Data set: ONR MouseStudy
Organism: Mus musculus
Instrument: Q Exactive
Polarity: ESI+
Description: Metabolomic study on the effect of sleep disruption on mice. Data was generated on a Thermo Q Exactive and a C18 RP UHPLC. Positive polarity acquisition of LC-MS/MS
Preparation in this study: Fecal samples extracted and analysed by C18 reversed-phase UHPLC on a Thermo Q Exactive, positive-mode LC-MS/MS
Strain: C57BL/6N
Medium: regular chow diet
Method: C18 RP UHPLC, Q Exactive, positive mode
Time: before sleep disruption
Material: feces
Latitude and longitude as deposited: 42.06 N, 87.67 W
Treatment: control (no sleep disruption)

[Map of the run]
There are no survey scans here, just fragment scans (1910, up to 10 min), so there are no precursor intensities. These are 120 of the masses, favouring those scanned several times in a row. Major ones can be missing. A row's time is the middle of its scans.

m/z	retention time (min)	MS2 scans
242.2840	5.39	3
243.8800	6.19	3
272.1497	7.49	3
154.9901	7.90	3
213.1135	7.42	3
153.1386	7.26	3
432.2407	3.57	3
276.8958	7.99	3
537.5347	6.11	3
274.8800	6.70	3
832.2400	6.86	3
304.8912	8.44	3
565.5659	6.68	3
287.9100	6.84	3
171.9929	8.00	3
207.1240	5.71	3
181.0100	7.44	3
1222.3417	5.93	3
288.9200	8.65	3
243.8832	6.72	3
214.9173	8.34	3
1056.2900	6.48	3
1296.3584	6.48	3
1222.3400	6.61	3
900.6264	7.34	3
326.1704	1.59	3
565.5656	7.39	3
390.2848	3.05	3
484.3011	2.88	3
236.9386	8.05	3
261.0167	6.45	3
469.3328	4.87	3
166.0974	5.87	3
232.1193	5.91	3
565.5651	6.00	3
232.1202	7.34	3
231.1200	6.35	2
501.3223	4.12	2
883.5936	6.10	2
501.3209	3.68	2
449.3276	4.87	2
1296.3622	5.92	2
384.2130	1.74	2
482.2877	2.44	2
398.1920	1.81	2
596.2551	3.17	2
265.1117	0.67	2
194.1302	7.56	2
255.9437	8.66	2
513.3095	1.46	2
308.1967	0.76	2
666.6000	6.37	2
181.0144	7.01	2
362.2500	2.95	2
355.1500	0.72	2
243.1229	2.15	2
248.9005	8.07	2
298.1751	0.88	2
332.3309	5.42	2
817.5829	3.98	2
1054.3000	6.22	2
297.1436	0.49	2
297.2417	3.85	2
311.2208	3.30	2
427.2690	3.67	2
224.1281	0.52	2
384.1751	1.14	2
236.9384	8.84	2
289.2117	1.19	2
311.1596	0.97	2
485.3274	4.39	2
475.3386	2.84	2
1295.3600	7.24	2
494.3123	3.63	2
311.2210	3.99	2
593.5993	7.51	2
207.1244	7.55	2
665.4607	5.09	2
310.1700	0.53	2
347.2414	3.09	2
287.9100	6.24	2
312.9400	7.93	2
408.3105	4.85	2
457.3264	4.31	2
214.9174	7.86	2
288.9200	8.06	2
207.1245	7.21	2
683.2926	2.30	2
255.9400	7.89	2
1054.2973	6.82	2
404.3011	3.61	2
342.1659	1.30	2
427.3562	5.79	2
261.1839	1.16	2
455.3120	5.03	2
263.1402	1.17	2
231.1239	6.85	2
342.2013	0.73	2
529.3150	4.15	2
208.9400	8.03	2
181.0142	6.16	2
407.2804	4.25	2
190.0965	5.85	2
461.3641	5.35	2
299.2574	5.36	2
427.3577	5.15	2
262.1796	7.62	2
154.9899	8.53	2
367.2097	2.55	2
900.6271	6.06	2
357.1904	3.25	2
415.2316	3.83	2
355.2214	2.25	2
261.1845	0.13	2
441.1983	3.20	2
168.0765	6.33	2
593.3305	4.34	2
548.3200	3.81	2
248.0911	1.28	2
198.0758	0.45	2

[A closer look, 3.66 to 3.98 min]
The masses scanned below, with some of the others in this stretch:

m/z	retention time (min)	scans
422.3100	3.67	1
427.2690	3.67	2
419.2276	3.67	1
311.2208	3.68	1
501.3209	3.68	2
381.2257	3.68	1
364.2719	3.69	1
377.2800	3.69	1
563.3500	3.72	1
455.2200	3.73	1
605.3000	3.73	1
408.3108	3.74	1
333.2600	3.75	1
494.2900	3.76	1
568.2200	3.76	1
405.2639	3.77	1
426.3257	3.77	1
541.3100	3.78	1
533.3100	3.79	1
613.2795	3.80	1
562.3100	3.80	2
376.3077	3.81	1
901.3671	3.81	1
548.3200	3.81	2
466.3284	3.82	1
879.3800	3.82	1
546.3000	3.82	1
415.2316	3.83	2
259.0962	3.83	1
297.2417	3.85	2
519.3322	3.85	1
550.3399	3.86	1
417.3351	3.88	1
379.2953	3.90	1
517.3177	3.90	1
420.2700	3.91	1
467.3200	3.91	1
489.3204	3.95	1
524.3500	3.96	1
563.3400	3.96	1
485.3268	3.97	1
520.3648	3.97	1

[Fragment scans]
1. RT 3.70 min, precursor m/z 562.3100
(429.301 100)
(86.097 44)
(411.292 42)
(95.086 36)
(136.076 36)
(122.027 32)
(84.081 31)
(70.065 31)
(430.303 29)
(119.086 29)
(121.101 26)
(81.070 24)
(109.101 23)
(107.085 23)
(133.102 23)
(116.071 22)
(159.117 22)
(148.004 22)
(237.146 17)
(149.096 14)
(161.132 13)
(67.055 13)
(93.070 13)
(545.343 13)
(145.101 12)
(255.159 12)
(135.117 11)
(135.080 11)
Fragments with one fitting formula: 161.132 C12H17+, 159.117 C12H15+, 145.101 C11H13+, 135.117 C10H15+, 133.102 C10H13+, 119.086 C9H11+, 116.071 C5H10NO2+, 109.101 C8H13+, 107.085 C8H11+, 95.086 C7H11+, 93.070 C7H9+, 86.097 C5H12N+, 84.081 C5H10N+, 81.070 C6H9+, 70.065 C4H8N+, 67.055 C5H7+. Often a marker: 86.097 (leucine or isoleucine immonium), 84.081 (lysine or pipecolate immonium), 70.065 (proline immonium); isomers are possible.

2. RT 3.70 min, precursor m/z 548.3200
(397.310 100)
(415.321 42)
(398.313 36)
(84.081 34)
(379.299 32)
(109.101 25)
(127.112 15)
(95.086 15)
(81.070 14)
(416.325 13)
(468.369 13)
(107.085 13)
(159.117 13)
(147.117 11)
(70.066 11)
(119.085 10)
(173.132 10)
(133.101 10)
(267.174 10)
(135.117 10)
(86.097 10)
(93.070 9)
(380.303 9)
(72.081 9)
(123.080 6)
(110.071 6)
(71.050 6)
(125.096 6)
The ion is C27H50NO8S+. Class: Steroids and steroid derivatives.
Fragment ions: 71.050 C4H7O+; 81.070 C6H9+; 93.070 C7H9+; 95.086 C7H11+; 107.085 C8H11+; 109.101 C8H13+; 119.085 C9H11+; 123.080 C8H11O+; 125.096 C8H13O+; 127.112 C8H15O+; 133.101 C10H13+; 135.117 C10H15+; 147.117 C11H15+; 159.117 C12H15+; 173.132 C13H17+; 267.174 C19H23O+; 415.321 C24H47O3S+; 468.369 C27H50NO5+

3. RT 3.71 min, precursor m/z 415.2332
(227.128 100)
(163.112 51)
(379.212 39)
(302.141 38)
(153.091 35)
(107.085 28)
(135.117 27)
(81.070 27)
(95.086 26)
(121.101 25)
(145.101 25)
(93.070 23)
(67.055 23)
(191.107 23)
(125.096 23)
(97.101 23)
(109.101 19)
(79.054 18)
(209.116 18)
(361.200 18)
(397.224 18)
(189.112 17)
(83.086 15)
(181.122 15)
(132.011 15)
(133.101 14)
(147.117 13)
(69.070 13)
Neutral losses: H2O to 397.224, 2 H2O to 379.212, 3 H2O to 361.200. Fragments with one fitting formula: 147.117 C11H15+, 145.101 C11H13+, 135.117 C10H15+, 133.101 C10H13+, 109.101 C8H13+, 107.085 C8H11+, 97.101 C7H13+, 95.086 C7H11+, 93.070 C7H9+, 83.086 C6H11+, 81.070 C6H9+, 79.054 C6H7+, 69.070 C5H9+, 67.055 C5H7+. Formula candidates: C22H31N4O4+ 0.24.

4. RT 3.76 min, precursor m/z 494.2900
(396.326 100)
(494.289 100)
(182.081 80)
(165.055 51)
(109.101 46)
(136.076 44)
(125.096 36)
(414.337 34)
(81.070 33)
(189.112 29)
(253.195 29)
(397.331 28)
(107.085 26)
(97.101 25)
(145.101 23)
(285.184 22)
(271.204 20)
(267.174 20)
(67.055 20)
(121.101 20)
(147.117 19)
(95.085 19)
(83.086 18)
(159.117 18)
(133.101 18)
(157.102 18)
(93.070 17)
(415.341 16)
Fragments with one fitting formula: 159.117 C12H15+, 157.102 C12H13+, 147.117 C11H15+, 145.101 C11H13+, 133.101 C10H13+, 109.101 C8H13+, 107.085 C8H11+, 97.101 C7H13+, 95.085 C7H11+, 93.070 C7H9+, 83.086 C6H11+, 81.070 C6H9+, 67.055 C5H7+. Formula candidates: C27H44NO5S+ 0.23.

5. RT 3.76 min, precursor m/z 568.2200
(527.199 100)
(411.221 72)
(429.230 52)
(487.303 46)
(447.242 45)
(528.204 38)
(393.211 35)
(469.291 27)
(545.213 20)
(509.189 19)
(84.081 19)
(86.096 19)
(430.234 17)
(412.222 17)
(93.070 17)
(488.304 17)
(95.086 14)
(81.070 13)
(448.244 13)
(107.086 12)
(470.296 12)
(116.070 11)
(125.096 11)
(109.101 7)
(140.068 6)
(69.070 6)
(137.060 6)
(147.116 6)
Fragments with one fitting formula: 116.070 C5H10NO2+, 109.101 C8H13+, 107.086 C8H11+, 95.086 C7H11+, 93.070 C7H9+, 86.096 C5H12N+, 84.081 C5H10N+, 81.070 C6H9+, 69.070 C5H9+. Often a marker: 86.096 (leucine or isoleucine immonium), 84.081 (lysine or pipecolate immonium); isomers are possible.

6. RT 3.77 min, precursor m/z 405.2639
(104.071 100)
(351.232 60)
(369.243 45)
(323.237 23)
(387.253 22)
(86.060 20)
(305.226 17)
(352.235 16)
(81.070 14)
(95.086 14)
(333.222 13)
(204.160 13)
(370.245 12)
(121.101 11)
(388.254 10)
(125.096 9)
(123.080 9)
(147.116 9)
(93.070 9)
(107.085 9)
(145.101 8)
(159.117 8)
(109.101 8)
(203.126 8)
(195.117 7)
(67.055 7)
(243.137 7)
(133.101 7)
The ion is C24H37O5+. Class: Steroids and steroid derivatives.
Fragment ions: 67.055 C5H7+; 81.070 C6H9+; 93.070 C7H9+; 95.086 C7H11+; 107.085 C8H11+; 109.101 C8H13+; 123.080 C8H11O+; 125.096 C8H13O+; 133.101 C10H13+; 145.101 C11H13+; 147.116 C11H15+; 159.117 C12H15+; 195.117 C15H15+; 203.126 C10H19O4+; 243.137 C16H19O2+; 305.226 C23H29+; 323.237 C23H31O+; 333.222 C24H29O+; 351.232 C24H31O2+; 369.243 C24H33O3+; 387.253 C24H35O4+

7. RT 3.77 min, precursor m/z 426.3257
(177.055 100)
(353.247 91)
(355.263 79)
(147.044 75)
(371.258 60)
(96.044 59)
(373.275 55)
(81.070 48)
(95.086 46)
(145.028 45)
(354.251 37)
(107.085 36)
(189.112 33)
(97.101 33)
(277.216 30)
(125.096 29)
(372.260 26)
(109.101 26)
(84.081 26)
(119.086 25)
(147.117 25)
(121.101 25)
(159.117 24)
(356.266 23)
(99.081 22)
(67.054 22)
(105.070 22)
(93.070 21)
The ion is C24H44NO5+. Class: Steroids and steroid derivatives.
Fragment ions: 67.054 C5H7+; 81.070 C6H9+; 93.070 C7H9+; 95.086 C7H11+; 97.101 C7H13+; 99.081 C6H11O+; 105.070 C8H9+; 107.085 C8H11+; 109.101 C8H13+; 119.086 C9H11+; 125.096 C8H13O+; 145.028 C9H5O2+; 147.044 C9H7O2+; 147.117 C11H15+; 159.117 C12H15+; 177.055 C10H9O3+; 189.112 C9H17O4+; 277.216 C18H29O2+; 355.263 C24H35O2+; 373.275 C24H37O3+

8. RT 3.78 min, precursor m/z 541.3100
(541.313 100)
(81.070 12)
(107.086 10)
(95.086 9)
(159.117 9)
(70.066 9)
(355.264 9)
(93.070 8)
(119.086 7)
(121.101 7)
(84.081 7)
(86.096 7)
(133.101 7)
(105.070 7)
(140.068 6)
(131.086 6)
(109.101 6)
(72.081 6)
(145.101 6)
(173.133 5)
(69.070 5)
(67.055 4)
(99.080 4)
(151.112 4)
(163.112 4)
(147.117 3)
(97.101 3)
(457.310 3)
Fragments with one fitting formula: 173.133 C13H17+, 159.117 C12H15+, 147.117 C11H15+, 145.101 C11H13+, 133.101 C10H13+, 131.086 C10H11+, 119.086 C9H11+, 109.101 C8H13+, 107.086 C8H11+, 105.070 C8H9+, 97.101 C7H13+, 95.086 C7H11+, 93.070 C7H9+, 86.096 C5H12N+, 84.081 C5H10N+, 81.070 C6H9+, 72.081 C4H10N+, 70.066 C4H8N+, 69.070 C5H9+, 67.055 C5H7+. Often a marker: 86.096 (leucine or isoleucine immonium), 84.081 (lysine or pipecolate immonium), 70.066 (proline immonium); isomers are possible. Formula candidates: C31H45N2O4S+ 0.09.

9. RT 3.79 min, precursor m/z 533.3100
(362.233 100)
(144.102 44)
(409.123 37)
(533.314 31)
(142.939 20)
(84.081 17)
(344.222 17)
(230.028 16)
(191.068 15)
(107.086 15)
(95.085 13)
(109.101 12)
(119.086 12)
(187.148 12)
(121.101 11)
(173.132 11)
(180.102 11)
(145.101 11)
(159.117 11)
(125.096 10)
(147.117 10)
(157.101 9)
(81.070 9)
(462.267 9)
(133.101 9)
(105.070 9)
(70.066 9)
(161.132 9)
Fragments with one fitting formula: 173.132 C13H17+, 161.132 C12H17+, 159.117 C12H15+, 157.101 C12H13+, 147.117 C11H15+, 145.101 C11H13+, 133.101 C10H13+, 119.086 C9H11+, 109.101 C8H13+, 107.086 C8H11+, 105.070 C8H9+, 95.085 C7H11+, 84.081 C5H10N+, 81.070 C6H9+, 70.066 C4H8N+. Often a marker: 84.081 (lysine or pipecolate immonium); isomers are possible.

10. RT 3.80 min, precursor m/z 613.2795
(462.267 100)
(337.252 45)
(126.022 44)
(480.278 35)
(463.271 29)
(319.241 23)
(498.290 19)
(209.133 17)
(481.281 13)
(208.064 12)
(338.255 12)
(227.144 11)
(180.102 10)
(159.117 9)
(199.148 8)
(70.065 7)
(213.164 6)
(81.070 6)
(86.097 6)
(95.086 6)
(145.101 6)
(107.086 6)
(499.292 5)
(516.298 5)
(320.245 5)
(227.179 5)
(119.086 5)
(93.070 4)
[M+NH4]+ of C26H45NO10S2; a weak lead is 3-Sulfocholyltaurine, CC(CCC(=O)NCCS(=O)(=O)O)C1CCC2C3C(O)CC4CC(OS(=O)(=O)O)CCC4(C)C3CC(O)C12C or something close to it. Class: Steroids and steroid derivatives.
Fragment ions: 70.065 C4H8N+; 81.070 C6H9+; 86.097 C5H12N+; 93.070 C7H9+; 95.086 C7H11+; 107.086 C8H11+; 119.086 C9H11+; 126.022 C2H8NO3S+; 145.101 C11H13+; 159.117 C12H15+; 180.102 C10H14NO2+; 199.148 C15H19+; 208.064 C7H14NO4S+; 213.164 C16H21+; 227.144 C16H19O+; 227.179 C17H23+; 498.290 C23H48NO6S2+; 516.298 C26H46NO7S+
Possible structures for C26H45NO10S2 [M+NH4]+ (probability): 3-Sulfocholyltaurine, CC(CCC(=O)NCCS(=O)(=O)O)C1CCC2C3C(O)CC4CC(OS(=O)(=O)O)CCC4(C)C3CC(O)C12C (28%); CC(CCC(=O)NCCS(=O)(=O)O)C1CCC2C3C(OS(=O)(=O)O)CC4CC(O)CCC4(C)C3CC(O)C12C (14%); CC(CCC(=O)NCCS(=O)(=O)O)C1CCC2C3C(O)CC4CC(O)CCC4(C)C3CC(OS(=O)(=O)O)C12C (in silico) (3%); other (55%)

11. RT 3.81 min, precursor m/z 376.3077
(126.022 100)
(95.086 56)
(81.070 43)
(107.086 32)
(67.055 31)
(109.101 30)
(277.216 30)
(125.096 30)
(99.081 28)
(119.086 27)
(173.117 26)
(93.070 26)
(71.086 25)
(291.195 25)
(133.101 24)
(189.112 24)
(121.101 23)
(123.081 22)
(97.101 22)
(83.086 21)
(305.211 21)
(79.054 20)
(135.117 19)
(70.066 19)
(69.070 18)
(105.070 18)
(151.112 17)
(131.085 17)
C20H42NO5+; most likely C20H38O5 as [M+NH4]+. No structure assigned. This scan alone may not settle the call.
Fragment ions: 67.055 C5H7+; 69.070 C5H9+; 71.086 C5H11+; 79.054 C6H7+; 81.070 C6H9+; 83.086 C6H11+; 93.070 C7H9+; 95.086 C7H11+; 97.101 C7H13+; 99.081 C6H11O+; 105.070 C8H9+; 107.086 C8H11+; 109.101 C8H13+; 119.086 C9H11+; 123.081 C8H11O+; 125.096 C8H13O+; 131.085 C10H11+; 133.101 C10H13+; 135.117 C10H15+; 151.112 C10H15O+; 173.117 C9H17O3+; 189.112 C9H17O4+; 277.216 C18H29O2+

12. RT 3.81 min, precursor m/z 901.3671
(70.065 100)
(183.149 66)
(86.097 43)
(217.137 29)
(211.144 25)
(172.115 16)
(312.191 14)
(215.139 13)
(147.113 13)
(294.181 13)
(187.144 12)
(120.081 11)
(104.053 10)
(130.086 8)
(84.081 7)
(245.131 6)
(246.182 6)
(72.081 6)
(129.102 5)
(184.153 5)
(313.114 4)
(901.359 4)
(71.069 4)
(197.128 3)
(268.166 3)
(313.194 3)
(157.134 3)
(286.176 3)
C48H54N4NaO12+; most likely C48H54N4O12 as [M+Na]+. No structure assigned. This ion alone may not settle the call.
Fragment ions: 70.065 C4H8N+; 72.081 C4H10N+; 84.081 C5H10N+; 86.097 C5H12N+; 120.081 C8H10N+; 129.102 C6H13N2O+; 130.086 C6H12NO2+; 147.113 C6H15N2O2+; 183.149 C10H19N2O+; 187.144 C9H19N2O2+; 901.359 precursor

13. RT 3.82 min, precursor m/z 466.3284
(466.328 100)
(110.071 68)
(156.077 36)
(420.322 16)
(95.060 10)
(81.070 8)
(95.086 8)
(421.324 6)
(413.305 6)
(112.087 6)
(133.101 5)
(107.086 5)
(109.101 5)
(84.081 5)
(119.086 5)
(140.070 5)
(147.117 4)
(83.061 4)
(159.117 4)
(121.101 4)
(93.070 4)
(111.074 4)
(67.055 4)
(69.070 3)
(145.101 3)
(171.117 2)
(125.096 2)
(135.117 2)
Tentative composition C25H44N3O5+.
Fragment ions: 67.055 C5H7+; 81.070 C6H9+; 83.061 C4H7N2+; 84.081 C5H10N+; 93.070 C7H9+; 95.060 C5H7N2+; 95.086 C7H11+; 107.086 C8H11+; 109.101 C8H13+; 110.071 C5H8N3+; 112.087 C5H10N3+; 119.086 C9H11+; 133.101 C10H13+; 140.070 C7H10NO2+; 147.117 C11H15+; 156.077 C6H10N3O2+; 159.117 C12H15+; 420.322 C24H42N3O3+; 466.328 precursor
Possible structures for C25H43N3O5 [M+H]+ (probability): O=C(O)CCCCCCCCCCCCCCCCCC(=O)NC(Cc1cnc[nH]1)C(=O)O (in silico) (10%); other (90%)

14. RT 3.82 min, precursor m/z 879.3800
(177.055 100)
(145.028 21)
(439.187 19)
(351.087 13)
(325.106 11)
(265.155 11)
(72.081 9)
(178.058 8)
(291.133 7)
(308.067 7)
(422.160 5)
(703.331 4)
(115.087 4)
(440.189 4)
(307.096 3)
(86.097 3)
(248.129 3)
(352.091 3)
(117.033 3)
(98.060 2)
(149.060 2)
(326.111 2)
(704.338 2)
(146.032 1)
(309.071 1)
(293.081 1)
Elutes with scan 12, and together they fit one molecule, C48H54N4O12, as [M+Na]+ there and [M+H]+ here. So this ion is probably C48H55N4O12+.
Fragment ions: 72.081 C4H10N+; 115.087 C5H11N2O+; 145.028 C9H5O2+; 177.055 C10H9O3+; 265.155 C14H21N2O3+; 291.133 C15H19N2O4+; 308.067 C16H10N3O4+; 422.160 C24H24NO6+; 439.187 C24H27N2O6+

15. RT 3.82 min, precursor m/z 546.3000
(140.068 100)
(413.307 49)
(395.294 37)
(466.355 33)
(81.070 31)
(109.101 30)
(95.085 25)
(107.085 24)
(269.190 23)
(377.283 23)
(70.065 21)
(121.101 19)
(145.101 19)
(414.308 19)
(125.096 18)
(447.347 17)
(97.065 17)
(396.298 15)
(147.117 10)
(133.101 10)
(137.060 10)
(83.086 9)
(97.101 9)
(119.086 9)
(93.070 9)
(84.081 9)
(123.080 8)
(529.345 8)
Fragments with one fitting formula: 147.117 C11H15+, 145.101 C11H13+, 133.101 C10H13+, 119.086 C9H11+, 109.101 C8H13+, 107.085 C8H11+, 97.101 C7H13+, 95.085 C7H11+, 93.070 C7H9+, 84.081 C5H10N+, 83.086 C6H11+, 81.070 C6H9+, 70.065 C4H8N+. Often a marker: 70.065 (proline immonium); isomers are possible.

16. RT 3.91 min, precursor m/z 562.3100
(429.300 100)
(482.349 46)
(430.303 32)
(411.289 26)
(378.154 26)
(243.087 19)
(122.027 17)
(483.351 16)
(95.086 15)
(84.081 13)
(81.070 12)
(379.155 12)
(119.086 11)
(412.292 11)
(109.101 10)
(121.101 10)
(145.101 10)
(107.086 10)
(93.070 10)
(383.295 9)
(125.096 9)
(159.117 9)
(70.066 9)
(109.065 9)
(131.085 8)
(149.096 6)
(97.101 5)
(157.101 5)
Fragments with one fitting formula: 159.117 C12H15+, 157.101 C12H13+, 145.101 C11H13+, 119.086 C9H11+, 109.101 C8H13+, 107.086 C8H11+, 97.101 C7H13+, 95.086 C7H11+, 93.070 C7H9+, 84.081 C5H10N+, 81.070 C6H9+, 70.066 C4H8N+.

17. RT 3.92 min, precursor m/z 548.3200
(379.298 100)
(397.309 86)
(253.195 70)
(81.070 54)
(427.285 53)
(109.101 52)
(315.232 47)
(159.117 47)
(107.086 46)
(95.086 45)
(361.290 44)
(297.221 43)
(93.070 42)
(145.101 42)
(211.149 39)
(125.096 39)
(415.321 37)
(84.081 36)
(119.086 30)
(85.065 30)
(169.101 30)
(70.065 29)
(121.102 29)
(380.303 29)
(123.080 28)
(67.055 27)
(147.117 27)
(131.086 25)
Tentative composition C27H50NO8S+. Class: Steroids and steroid derivatives.
Fragment ions: 67.055 C5H7+; 81.070 C6H9+; 85.065 C5H9O+; 93.070 C7H9+; 95.086 C7H11+; 107.086 C8H11+; 109.101 C8H13+; 119.086 C9H11+; 123.080 C8H11O+; 125.096 C8H13O+; 131.086 C10H11+; 145.101 C11H13+; 147.117 C11H15+; 159.117 C12H15+; 169.101 C13H13+; 211.149 C16H19+; 253.195 C19H25+; 297.221 C21H29O+; 361.290 C24H41S+; 415.321 C24H47O3S+; 427.285 C24H43O4S+

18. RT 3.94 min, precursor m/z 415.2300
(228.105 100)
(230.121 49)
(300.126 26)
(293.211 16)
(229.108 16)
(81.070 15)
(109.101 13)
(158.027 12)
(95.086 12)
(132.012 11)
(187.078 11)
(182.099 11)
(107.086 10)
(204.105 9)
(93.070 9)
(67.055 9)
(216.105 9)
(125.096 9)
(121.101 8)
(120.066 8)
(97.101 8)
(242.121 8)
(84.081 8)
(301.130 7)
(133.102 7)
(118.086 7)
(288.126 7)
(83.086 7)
Fragments with one fitting formula: 133.102 C10H13+, 120.066 C4H10NO3+, 118.086 C5H12NO2+, 109.101 C8H13+, 107.086 C8H11+, 97.101 C7H13+, 95.086 C7H11+, 93.070 C7H9+, 84.081 C5H10N+, 83.086 C6H11+, 81.070 C6H9+, 67.055 C5H7+.

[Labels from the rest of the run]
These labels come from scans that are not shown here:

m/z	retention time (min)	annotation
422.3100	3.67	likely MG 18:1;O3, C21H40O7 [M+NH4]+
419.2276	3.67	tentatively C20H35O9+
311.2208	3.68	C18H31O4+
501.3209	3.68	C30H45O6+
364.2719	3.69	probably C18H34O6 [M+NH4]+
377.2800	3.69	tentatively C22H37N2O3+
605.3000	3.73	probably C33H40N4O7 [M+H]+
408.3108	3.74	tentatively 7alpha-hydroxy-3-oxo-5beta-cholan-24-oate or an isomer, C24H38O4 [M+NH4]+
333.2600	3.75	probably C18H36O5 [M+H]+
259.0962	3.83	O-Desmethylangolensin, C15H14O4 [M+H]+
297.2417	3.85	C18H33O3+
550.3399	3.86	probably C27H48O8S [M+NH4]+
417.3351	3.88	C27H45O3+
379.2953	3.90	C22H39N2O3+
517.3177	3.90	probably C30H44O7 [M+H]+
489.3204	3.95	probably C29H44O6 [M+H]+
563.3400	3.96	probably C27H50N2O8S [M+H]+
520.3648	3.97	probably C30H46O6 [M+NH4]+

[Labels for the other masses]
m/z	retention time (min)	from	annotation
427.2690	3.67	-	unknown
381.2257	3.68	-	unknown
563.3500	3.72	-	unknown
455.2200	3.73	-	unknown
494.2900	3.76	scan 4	unknown
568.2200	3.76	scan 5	unknown
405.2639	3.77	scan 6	C24H37O5+
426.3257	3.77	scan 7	C24H44NO5+
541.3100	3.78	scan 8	unknown
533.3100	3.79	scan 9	unknown
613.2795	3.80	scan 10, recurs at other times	tentatively 3-Sulfocholyltaurine or an isomer, C26H45NO10S2 [M+NH4]+ (perhaps background, or a peak's tail)
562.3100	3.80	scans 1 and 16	unknown
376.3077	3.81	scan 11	probably C20H38O5 [M+NH4]+
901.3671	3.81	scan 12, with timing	probably [M+Na]+ of the molecule that gives 879.3800 (C48H54N4O12)
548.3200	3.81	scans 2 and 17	C27H50NO8S+
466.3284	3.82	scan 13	tentatively C25H44N3O5+
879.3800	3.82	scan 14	probably C48H54N4O12 [M+H]+
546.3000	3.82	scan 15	unknown
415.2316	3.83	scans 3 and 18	unknown
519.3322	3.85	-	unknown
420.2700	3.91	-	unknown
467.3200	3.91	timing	probably [M+H-2H2O]+ of the molecule that gives 520.3648 (C30H46O6)
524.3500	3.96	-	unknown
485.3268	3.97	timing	probably [M+H-H2O]+ of the molecule that gives 520.3648 (C30H46O6)

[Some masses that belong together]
- At 3.82 min, 2 masses probably come from one molecule, C48H54N4O12: 879.3800 [M+H]+ and 901.3671 [M+Na]+.
- At 3.97 min, 3 masses probably come from one molecule, C30H46O6: 520.3648 [M+NH4]+, 485.3268 [M+H-H2O]+ and 467.3200 [M+H-2H2O]+.